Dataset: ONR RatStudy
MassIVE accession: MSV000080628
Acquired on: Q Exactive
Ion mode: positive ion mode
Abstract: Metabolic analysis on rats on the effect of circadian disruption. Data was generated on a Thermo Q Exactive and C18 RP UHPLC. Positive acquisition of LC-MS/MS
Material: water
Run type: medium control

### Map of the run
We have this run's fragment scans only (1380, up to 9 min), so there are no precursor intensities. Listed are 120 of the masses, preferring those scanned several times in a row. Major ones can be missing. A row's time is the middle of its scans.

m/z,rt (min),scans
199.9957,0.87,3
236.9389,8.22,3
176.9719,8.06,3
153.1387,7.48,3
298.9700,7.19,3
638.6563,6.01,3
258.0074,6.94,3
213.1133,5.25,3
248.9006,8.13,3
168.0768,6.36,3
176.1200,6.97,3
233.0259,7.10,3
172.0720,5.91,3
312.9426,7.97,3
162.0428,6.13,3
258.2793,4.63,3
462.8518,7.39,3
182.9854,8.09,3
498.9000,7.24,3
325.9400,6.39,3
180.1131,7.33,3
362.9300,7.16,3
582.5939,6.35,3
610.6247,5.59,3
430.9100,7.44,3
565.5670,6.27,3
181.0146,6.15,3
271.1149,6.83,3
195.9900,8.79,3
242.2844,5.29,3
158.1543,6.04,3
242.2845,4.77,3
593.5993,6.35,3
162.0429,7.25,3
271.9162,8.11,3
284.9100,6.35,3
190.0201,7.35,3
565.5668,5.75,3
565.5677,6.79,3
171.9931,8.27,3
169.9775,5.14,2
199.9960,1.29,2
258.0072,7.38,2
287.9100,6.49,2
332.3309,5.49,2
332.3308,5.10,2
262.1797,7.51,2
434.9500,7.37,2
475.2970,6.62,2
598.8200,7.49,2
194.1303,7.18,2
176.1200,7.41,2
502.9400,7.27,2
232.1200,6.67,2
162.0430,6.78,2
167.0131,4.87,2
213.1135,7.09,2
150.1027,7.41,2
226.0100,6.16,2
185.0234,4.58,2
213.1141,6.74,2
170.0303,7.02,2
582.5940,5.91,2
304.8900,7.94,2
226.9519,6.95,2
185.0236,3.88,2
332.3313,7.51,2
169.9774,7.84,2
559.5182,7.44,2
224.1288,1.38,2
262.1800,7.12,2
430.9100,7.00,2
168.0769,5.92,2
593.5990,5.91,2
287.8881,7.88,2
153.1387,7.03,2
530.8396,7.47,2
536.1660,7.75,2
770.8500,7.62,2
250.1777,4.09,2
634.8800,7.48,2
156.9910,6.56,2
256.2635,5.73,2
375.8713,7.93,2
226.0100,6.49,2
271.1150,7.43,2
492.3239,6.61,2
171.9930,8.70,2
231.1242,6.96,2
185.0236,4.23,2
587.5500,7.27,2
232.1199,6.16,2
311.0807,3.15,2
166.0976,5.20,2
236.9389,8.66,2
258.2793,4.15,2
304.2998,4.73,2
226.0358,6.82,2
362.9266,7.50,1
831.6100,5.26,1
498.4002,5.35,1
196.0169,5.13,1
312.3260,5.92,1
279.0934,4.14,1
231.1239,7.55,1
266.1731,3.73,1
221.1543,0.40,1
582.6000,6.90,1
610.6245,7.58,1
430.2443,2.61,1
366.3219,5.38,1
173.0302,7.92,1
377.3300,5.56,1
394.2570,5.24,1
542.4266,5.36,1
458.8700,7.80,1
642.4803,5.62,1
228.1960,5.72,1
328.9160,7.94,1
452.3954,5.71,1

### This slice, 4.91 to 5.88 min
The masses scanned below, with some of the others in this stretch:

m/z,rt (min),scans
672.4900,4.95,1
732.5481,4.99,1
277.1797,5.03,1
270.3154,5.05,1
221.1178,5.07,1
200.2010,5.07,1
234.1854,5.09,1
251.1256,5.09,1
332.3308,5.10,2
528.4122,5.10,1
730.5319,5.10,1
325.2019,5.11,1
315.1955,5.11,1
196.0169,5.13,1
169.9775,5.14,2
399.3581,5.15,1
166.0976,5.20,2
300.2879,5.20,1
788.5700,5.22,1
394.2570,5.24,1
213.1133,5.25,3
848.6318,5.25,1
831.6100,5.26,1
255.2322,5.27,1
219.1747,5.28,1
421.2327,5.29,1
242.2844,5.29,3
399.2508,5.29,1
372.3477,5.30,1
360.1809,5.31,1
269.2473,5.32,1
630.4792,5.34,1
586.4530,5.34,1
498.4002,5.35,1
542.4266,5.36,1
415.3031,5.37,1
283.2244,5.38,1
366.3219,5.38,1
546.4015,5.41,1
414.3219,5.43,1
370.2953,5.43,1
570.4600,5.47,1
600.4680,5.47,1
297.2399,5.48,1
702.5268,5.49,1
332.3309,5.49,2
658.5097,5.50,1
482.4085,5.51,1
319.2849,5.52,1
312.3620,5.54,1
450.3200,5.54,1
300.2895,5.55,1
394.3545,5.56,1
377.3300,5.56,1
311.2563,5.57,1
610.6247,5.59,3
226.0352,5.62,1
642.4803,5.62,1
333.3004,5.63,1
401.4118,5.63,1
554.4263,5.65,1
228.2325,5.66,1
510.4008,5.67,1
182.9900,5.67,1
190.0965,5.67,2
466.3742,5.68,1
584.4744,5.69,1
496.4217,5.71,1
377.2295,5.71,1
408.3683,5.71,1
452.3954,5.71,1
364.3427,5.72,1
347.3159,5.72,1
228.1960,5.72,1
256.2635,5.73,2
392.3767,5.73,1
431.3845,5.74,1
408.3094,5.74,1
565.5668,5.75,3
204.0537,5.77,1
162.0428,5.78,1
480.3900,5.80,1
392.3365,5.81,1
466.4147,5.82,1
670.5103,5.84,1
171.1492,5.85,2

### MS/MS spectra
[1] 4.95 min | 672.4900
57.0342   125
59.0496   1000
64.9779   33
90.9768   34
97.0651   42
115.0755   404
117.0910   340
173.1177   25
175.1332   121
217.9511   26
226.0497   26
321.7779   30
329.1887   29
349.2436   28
Likely formula C33H66O12 ([M+NH4]+, ion C33H70NO12+). Confidence 0.96. Class: Organooxygen compounds.
Ranked candidates for C33H66O12 [M+NH4]+:
  CC(O)COC(C)COC(C)COC(C)COC(C)COC(C)COC(C)COC(C)COC(C)COC(C)COCC1CO1 (in silico): 8%
  CC(CO)OCC(C)OCC(C)OCC(C)OCC(C)OCC(C)OCC(C)OCC(C)OCC(C)OCC(C)OCC1CO1 (in silico): 3%
  something else: 89%

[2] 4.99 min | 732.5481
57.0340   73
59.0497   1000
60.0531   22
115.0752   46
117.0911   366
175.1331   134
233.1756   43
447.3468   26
[M+NH4]+ of C36H74O13: PPG (12), CC(O)COC(C)COC(C)COC(C)COC(C)COC(C)COC(C)COC(C)COC(C)COC(C)COC(C)COC(C)CO. Confidence 0.95. Class: Organooxygen compounds.
Ranked candidates for C36H74O13 [M+NH4]+:
  PPG (12), CC(O)COC(C)COC(C)COC(C)COC(C)COC(C)COC(C)COC(C)COC(C)COC(C)COC(C)COC(C)CO: 95%
  something else: 5%

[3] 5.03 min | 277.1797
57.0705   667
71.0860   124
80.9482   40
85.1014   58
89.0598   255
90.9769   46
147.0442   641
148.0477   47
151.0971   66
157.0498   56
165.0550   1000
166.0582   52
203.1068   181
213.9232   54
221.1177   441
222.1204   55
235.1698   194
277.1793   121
The ion is C17H25O3+. Confidence 1.00. Class: Cinnamic acids and derivatives. May be an in-source fragment.

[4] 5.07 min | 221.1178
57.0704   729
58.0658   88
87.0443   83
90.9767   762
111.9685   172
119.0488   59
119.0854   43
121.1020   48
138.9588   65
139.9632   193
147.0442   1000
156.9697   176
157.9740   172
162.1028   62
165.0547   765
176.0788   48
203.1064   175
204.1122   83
Likely formula C13H16O3 ([M+H]+, ion C13H17O3+). Confidence 0.85. Class: Cinnamic acids and derivatives.
Ranked candidates for C13H16O3 [M+H]+:
  3-(4-butoxyphenyl)prop-2-enoic acid, CCCCOc1ccc(C=CC(=O)O)cc1: 9%
  3-[4-(2-methylpropoxy)phenyl]prop-2-enoic acid, CC(C)COc1ccc(C=CC(=O)O)cc1: 7%
  3-(3-tert-butyl-4-hydroxyphenyl)prop-2-enoic acid, CC(C)(C)c1cc(C=CC(=O)O)ccc1O: 3%
  something else: 81%

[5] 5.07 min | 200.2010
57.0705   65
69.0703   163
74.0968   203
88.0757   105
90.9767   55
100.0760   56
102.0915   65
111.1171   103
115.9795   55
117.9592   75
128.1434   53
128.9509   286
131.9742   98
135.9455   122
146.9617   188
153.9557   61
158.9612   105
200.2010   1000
Likely formula C12H25NO ([M+H]+, ion C12H26NO+).

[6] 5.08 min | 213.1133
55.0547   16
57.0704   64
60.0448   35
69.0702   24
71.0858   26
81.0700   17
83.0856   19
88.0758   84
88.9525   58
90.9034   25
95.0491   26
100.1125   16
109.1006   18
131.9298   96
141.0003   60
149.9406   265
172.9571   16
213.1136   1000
The ion is C11H17O4+. May be an in-source fragment.

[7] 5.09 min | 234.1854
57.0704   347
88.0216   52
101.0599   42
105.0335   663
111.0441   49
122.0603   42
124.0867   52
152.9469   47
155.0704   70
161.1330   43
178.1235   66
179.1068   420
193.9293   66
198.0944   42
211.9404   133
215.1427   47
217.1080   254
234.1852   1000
Tentative composition C15H24NO+. Confidence 0.51.

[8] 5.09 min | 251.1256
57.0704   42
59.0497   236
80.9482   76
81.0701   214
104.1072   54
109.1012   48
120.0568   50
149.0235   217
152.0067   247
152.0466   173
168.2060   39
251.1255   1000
The ion is C12H20NaO4+. This ion alone may not settle the call.

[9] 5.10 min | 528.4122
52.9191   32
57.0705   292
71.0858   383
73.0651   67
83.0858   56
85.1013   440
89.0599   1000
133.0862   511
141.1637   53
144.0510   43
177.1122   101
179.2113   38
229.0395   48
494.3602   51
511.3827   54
[M+NH4]+ of C26H54O9; probably CCCCCCCCCCOCCOCCOCCOCCOCCOCCOCCOCCO or a near isomer. Confidence 0.70. Class: Organooxygen compounds.

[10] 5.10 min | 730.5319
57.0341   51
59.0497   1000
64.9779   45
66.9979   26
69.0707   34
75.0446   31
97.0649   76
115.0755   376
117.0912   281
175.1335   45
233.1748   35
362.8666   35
Tentative composition C36H76NO13+. Confidence 0.67.
Ranked candidates for C36H72O13 [M+NH4]+:
  CC(O)COC(C)COC(C)COC(C)COC(C)COC(C)COC(C)COC(C)COC(C)COC(C)COC(C)COCC1CO1 (in silico): 12%
  something else: 88%

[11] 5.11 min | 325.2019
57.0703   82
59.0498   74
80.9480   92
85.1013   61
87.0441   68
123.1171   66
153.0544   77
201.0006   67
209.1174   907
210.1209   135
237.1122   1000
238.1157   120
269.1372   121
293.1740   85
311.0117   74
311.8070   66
Likely formula C18H28O5 ([M+H]+, ion C18H29O5+). This scan alone may not settle the call. Confidence 0.78.

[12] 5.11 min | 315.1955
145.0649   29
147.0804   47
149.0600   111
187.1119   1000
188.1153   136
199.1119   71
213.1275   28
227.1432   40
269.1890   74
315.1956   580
[M+H]+ of 1,4a-dimethyl-9-oxo-7-propan-2-yl-3,4,10,10a-tetrahydro-2H-phenanthrene-1-carboxylic acid (C20H26O3); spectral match. CC(C)c1ccc2c(c1)C(=O)CC1C(C)(C(=O)O)CCCC21C. Class: Lipids and lipid-like molecules / Prenol lipids.

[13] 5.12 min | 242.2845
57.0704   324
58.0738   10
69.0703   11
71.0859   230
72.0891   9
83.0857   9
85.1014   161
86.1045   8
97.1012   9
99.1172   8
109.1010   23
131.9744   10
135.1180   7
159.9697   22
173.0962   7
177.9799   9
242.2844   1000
The ion is C16H36N+. Confidence 1.00. Class: Organonitrogen compounds.

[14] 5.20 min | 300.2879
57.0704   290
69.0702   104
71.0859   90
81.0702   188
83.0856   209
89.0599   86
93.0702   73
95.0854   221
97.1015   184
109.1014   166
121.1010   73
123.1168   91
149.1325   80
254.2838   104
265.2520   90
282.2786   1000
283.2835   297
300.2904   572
Likely formula C18H37NO2 ([M+H]+, ion C18H38NO2+). Confidence 0.92.

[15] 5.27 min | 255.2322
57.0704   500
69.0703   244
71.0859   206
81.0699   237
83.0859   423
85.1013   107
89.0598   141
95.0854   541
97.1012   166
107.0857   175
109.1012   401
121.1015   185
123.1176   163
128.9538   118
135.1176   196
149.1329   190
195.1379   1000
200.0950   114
The ion is C16H31O2+. This scan alone may not settle the call. Confidence 0.98.

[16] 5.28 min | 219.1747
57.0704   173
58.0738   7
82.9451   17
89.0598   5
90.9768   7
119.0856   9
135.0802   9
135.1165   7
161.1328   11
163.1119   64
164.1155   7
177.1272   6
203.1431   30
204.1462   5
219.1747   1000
The ion is C15H23O+. Confidence 1.00.

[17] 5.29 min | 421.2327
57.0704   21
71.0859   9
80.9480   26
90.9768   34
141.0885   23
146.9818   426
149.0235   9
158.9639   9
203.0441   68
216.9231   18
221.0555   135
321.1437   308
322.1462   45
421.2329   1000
Likely formula C18H39O7P ([M+Na]+, ion C18H39NaO7P+). Confidence 0.99. Class: Organic phosphoric acids and derivatives.
Ranked candidates for C18H39O7P [M+Na]+:
  Tri(butoxyethyl)phosphate, CCCCOCCOP(=O)(OCCOCCCC)OCCOCCCC: 17%
  something else: 83%

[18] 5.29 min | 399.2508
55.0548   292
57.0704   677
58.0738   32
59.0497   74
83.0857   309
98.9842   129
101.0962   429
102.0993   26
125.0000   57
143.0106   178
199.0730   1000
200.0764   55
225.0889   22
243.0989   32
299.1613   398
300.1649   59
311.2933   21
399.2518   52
Elutes with scan 17, and together they fit one molecule, C18H39O7P, as [M+Na]+ there and [M+H]+ here. The ion is then C18H40O7P+.

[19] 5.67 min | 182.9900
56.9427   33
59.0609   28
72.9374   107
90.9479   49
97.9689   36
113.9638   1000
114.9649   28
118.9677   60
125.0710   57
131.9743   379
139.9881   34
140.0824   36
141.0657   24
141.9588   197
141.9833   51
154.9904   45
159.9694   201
Likely inorganic or metal-containing ion. Confidence 0.80.

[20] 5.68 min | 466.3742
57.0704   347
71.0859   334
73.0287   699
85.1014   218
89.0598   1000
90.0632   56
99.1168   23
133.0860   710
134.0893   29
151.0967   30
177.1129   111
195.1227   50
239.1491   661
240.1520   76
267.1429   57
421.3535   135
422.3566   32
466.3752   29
Likely formula C24H48O7 ([M+NH4]+, ion C24H52NO7+). Confidence 0.90. Class: Carboxylic acids and derivatives.
Ranked candidates for C24H48O7 [M+NH4]+:
  CCCCCCCCCCCCCC(=O)OCCOCCOCCOCCOCCO: 7%
  CCCCCCCCCCCCCOCCOCCOCCOCCOCCOC=O (in silico): 7%
  CCCCCCCCCCCCOCCOCCOCCOCCOCCOC(C)=O: 4%
  something else: 82%

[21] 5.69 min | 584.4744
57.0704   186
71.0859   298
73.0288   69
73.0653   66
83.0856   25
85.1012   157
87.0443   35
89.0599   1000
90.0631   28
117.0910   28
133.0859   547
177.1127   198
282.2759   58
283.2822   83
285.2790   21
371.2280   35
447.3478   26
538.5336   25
[M+NH4]+ of C30H62O9; a weak lead is CCCCCCCCCCCCCCOCCOCCOCCOCCOCCOCCOCCOCCO or something close to it. Confidence 0.59. Class: Organooxygen compounds.

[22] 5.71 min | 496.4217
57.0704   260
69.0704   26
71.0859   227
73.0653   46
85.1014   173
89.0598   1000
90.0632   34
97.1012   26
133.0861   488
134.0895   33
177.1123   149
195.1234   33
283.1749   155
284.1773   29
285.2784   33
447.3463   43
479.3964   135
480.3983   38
[M+NH4]+ of C26H54O7; a weak lead is 3,6,9,12,15,18-Hexaoxadotriacontan-1-ol, CCCCCCCCCCCCCCOCCOCCOCCOCCOCCOCCO or something close to it. Confidence 0.58. Class: Organooxygen compounds.

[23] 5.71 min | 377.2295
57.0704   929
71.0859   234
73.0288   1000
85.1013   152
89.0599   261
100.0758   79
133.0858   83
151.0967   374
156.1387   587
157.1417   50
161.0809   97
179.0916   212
Tentative formulas, best first: C17H33N2O7+ 0.47. Low-mass fragments fit 156.1387 C9H18NO+, 89.0599 C4H9O2+, 73.0288 C3H5O2+, 71.0859 C5H11+, 57.0704 C4H9+.

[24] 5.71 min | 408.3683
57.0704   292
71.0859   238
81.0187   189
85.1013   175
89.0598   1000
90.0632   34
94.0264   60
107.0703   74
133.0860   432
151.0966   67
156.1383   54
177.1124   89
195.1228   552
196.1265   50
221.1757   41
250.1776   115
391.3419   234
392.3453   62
[M+NH4]+ of C22H46O5; a weak lead is 2-[2-[2-(2-tetradecoxyethoxy)ethoxy]ethoxy]ethanol, CCCCCCCCCCCCCCOCCOCCOCCOCCO or something close to it. Confidence 0.69. Class: Organooxygen compounds.

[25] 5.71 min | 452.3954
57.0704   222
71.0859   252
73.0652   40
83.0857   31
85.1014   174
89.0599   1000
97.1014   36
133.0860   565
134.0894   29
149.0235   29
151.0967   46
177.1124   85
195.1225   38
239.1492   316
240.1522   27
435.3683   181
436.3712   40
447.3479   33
[M+NH4]+ of C24H50O6; a weak lead is CCCCCCCCCCCCCCOCCOCCOCCOCCOCCO or something close to it. Confidence 0.55. Class: Organooxygen compounds.

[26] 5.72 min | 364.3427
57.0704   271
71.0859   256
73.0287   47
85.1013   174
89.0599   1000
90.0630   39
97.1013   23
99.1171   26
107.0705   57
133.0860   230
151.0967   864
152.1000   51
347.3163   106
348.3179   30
[M+NH4]+ of C20H42O4; probably 2-[2-(2-tetradecoxyethoxy)ethoxy]ethanol, CCCCCCCCCCCCCCOCCOCCOCCO or a near isomer. Confidence 0.71. Class: Organooxygen compounds.

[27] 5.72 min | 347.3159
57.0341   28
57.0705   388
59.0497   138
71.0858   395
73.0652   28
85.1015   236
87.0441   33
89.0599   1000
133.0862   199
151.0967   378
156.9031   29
Appears at about the same time as scan 26, and the two masses fit one molecule, C20H42O4, as [M+NH4]+ there and [M+H]+ here. [M+H]+ of C20H42O4; probably 2-[2-(2-tetradecoxyethoxy)ethoxy]ethanol, CCCCCCCCCCCCCCOCCOCCOCCO or a near isomer. Confidence 0.71. Class: Organooxygen compounds.

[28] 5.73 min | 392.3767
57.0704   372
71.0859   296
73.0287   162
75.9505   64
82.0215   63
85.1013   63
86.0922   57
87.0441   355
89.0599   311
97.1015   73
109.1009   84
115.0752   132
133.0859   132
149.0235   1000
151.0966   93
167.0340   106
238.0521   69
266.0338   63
Low-mass fragments fit 89.0599 C4H9O2+, 87.0441 C4H7O2+, 73.0287 C3H5O2+, 71.0859 C5H11+, 57.0704 C4H9+.

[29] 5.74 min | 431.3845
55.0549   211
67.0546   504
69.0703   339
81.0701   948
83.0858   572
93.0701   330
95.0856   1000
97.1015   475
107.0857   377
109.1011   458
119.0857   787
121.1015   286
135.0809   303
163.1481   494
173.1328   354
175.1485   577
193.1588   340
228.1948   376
Tentative formulas, best first: C24H51N2O4+ 0.66. Low-mass fragments fit 119.0857 C9H11+, 95.0856 C7H11+, 83.0858 C6H11+, 81.0701 C6H9+, 67.0546 C5H7+.

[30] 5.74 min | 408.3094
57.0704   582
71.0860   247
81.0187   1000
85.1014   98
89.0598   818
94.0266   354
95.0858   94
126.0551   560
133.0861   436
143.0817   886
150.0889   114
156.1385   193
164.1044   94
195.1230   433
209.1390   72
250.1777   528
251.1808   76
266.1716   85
Low-mass fragments fit 143.0817 C6H11N2O2+, 133.0861 C6H13O3+, 89.0598 C4H9O2+, 71.0860 C5H11+, 57.0704 C4H9+.

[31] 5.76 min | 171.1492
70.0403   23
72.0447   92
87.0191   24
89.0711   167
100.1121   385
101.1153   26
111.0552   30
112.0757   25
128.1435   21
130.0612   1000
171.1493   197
Likely formula C9H18N2O ([M+H]+, ion C9H19N2O+). Some main peaks are unassigned, so the spectrum may be mixed.

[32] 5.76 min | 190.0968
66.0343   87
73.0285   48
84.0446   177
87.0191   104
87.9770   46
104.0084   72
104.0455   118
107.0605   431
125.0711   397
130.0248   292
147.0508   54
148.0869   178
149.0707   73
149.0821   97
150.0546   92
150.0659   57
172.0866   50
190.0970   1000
Tentative composition C10H12N3O+. This scan alone may not settle the call. Confidence 0.62.
Ranked candidates for C10H11N3O [M+H]+:
  Cc1cc(C)n2c(=O)cc(C)nc2n1 (in silico): 12%
  something else: 88%

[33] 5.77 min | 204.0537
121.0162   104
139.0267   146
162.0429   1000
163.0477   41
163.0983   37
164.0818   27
Likely formula C8H11N3O ([M+K]+, ion C8H11KN3O+). This ion alone may not settle the call. Confidence 0.80.

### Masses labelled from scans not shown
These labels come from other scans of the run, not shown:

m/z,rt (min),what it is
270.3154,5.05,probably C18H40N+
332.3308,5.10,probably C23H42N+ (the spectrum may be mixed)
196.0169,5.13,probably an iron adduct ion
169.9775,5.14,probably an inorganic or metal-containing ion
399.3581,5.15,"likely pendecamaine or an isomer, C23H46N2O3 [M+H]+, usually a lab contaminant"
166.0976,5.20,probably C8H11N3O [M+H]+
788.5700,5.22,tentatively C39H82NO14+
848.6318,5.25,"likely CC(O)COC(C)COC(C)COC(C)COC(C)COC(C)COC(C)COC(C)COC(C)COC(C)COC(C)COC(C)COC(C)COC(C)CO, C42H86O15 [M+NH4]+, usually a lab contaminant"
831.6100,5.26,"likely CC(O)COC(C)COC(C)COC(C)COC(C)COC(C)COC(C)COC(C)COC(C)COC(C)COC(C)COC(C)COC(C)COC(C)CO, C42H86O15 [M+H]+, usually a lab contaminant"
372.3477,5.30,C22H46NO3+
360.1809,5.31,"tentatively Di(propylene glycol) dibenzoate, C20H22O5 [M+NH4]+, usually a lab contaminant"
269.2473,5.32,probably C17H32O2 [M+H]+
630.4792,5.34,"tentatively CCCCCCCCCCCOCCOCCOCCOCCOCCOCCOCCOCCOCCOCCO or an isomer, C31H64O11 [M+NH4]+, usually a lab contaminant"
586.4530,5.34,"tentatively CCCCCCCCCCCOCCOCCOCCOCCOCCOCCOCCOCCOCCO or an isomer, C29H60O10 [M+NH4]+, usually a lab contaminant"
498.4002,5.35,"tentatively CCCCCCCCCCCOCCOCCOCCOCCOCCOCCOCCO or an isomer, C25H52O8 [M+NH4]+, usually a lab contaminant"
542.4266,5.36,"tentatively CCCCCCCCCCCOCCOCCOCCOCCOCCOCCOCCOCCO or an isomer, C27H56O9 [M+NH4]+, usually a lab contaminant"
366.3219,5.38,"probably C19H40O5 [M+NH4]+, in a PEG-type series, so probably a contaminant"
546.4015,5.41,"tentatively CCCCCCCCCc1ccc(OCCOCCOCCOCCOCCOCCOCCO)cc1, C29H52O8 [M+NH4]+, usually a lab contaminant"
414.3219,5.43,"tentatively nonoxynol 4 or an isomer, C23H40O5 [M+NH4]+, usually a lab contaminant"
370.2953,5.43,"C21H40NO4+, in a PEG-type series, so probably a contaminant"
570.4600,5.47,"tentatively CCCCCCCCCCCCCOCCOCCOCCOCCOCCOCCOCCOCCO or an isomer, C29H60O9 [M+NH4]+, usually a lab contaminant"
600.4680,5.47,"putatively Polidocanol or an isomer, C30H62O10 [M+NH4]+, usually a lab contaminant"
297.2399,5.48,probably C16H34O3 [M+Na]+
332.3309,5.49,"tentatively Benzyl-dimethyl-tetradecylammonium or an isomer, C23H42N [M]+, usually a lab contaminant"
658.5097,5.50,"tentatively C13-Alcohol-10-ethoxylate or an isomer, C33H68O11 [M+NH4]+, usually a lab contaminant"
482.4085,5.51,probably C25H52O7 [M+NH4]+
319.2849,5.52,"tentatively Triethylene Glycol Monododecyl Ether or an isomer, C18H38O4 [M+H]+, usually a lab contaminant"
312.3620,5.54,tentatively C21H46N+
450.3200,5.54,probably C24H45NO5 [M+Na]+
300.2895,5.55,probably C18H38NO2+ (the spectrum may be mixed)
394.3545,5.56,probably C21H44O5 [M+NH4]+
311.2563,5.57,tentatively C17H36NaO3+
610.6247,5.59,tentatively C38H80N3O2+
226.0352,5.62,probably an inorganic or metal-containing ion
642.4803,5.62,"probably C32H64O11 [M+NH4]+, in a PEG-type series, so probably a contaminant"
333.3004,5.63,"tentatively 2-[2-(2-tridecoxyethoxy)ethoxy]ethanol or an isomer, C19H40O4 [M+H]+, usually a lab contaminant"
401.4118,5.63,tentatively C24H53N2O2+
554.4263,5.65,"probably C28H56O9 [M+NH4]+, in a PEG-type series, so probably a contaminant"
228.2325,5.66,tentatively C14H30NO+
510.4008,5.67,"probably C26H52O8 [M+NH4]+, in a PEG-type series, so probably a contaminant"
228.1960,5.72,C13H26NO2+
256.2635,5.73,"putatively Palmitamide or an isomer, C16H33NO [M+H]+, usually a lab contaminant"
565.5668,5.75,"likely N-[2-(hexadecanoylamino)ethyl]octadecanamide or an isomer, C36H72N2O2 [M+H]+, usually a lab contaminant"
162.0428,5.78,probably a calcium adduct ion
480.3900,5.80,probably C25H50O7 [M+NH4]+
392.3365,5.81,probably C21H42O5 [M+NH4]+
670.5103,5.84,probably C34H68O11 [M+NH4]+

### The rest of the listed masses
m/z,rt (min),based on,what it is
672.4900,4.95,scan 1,probably C33H66O12 [M+NH4]+
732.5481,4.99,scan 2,"PPG (12), C36H74O13 [M+NH4]+, usually a lab contaminant"
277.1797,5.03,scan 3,C17H25O3+
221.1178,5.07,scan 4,probably C13H16O3 [M+H]+
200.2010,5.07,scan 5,probably C12H25NO [M+H]+
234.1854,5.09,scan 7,tentatively C15H24NO+
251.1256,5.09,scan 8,probably C12H20NaO4+
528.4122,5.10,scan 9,"likely CCCCCCCCCCOCCOCCOCCOCCOCCOCCOCCOCCO or an isomer, C26H54O9 [M+NH4]+, usually a lab contaminant"
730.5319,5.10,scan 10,tentatively C36H76NO13+
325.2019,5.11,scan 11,probably C18H28O5 [M+H]+
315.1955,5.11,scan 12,"putatively 1,4a-dimethyl-9-oxo-7-propan-2-yl-3,4,10,10a-tetrahydro-2H-phenanthrene-1-carboxylic acid, C20H26O3 [M+H]+"
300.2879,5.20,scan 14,probably C18H37NO2 [M+H]+
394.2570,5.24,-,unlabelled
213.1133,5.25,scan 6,probably C11H17O4+
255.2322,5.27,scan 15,probably C16H31O2+
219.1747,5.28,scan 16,C15H23O+
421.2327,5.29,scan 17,probably C18H39O7P [M+Na]+
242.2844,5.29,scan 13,C16H36N+
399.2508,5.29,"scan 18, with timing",probably [M+H]+ of the molecule that gives 421.2327 (C18H39O7P)
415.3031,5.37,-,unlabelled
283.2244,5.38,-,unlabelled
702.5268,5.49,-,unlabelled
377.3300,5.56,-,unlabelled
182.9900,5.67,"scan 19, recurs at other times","probably an inorganic or metal-containing ion (perhaps background, or a peak's tail)"
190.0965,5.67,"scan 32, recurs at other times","tentatively C10H12N3O+ (perhaps background, or a peak's tail)"
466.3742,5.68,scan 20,"probably C24H48O7 [M+NH4]+, in a PEG-type series, so probably a contaminant"
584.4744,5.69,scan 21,"tentatively CCCCCCCCCCCCCCOCCOCCOCCOCCOCCOCCOCCOCCO or an isomer, C30H62O9 [M+NH4]+, usually a lab contaminant"
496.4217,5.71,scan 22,"tentatively 3,6,9,12,15,18-Hexaoxadotriacontan-1-ol or an isomer, C26H54O7 [M+NH4]+, usually a lab contaminant"
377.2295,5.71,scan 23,unlabelled
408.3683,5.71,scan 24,"tentatively 2-[2-[2-(2-tetradecoxyethoxy)ethoxy]ethoxy]ethanol or an isomer, C22H46O5 [M+NH4]+, usually a lab contaminant"
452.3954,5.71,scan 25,"tentatively CCCCCCCCCCCCCCOCCOCCOCCOCCOCCO or an isomer, C24H50O6 [M+NH4]+, usually a lab contaminant"
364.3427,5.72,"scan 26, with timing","probably [M+NH4]+ of the molecule that gives 347.3159 (likely 2-[2-(2-tetradecoxyethoxy)ethoxy]ethanol or an isomer), usually a lab contaminant"
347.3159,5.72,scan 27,"likely 2-[2-(2-tetradecoxyethoxy)ethoxy]ethanol or an isomer, C20H42O4 [M+H]+, usually a lab contaminant"
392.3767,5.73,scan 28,unlabelled
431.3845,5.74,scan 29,unlabelled
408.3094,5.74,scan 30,unlabelled
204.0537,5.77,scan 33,probably C8H11N3O [M+K]+
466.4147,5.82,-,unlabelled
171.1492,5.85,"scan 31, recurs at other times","probably C9H18N2O [M+H]+ (the spectrum may be mixed) (perhaps background, or a peak's tail)"

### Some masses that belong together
- At 5.29 min, 2 masses probably come from one molecule, C18H39O7P: 421.2327 [M+Na]+ and 399.2508 [M+H]+.
- At 5.72 min, 2 masses probably come from one molecule, likely 2-[2-(2-tetradecoxyethoxy)ethoxy]ethanol or an isomer (C20H42O4), usually a lab contaminant: 347.3159 [M+H]+ and 364.3427 [M+NH4]+.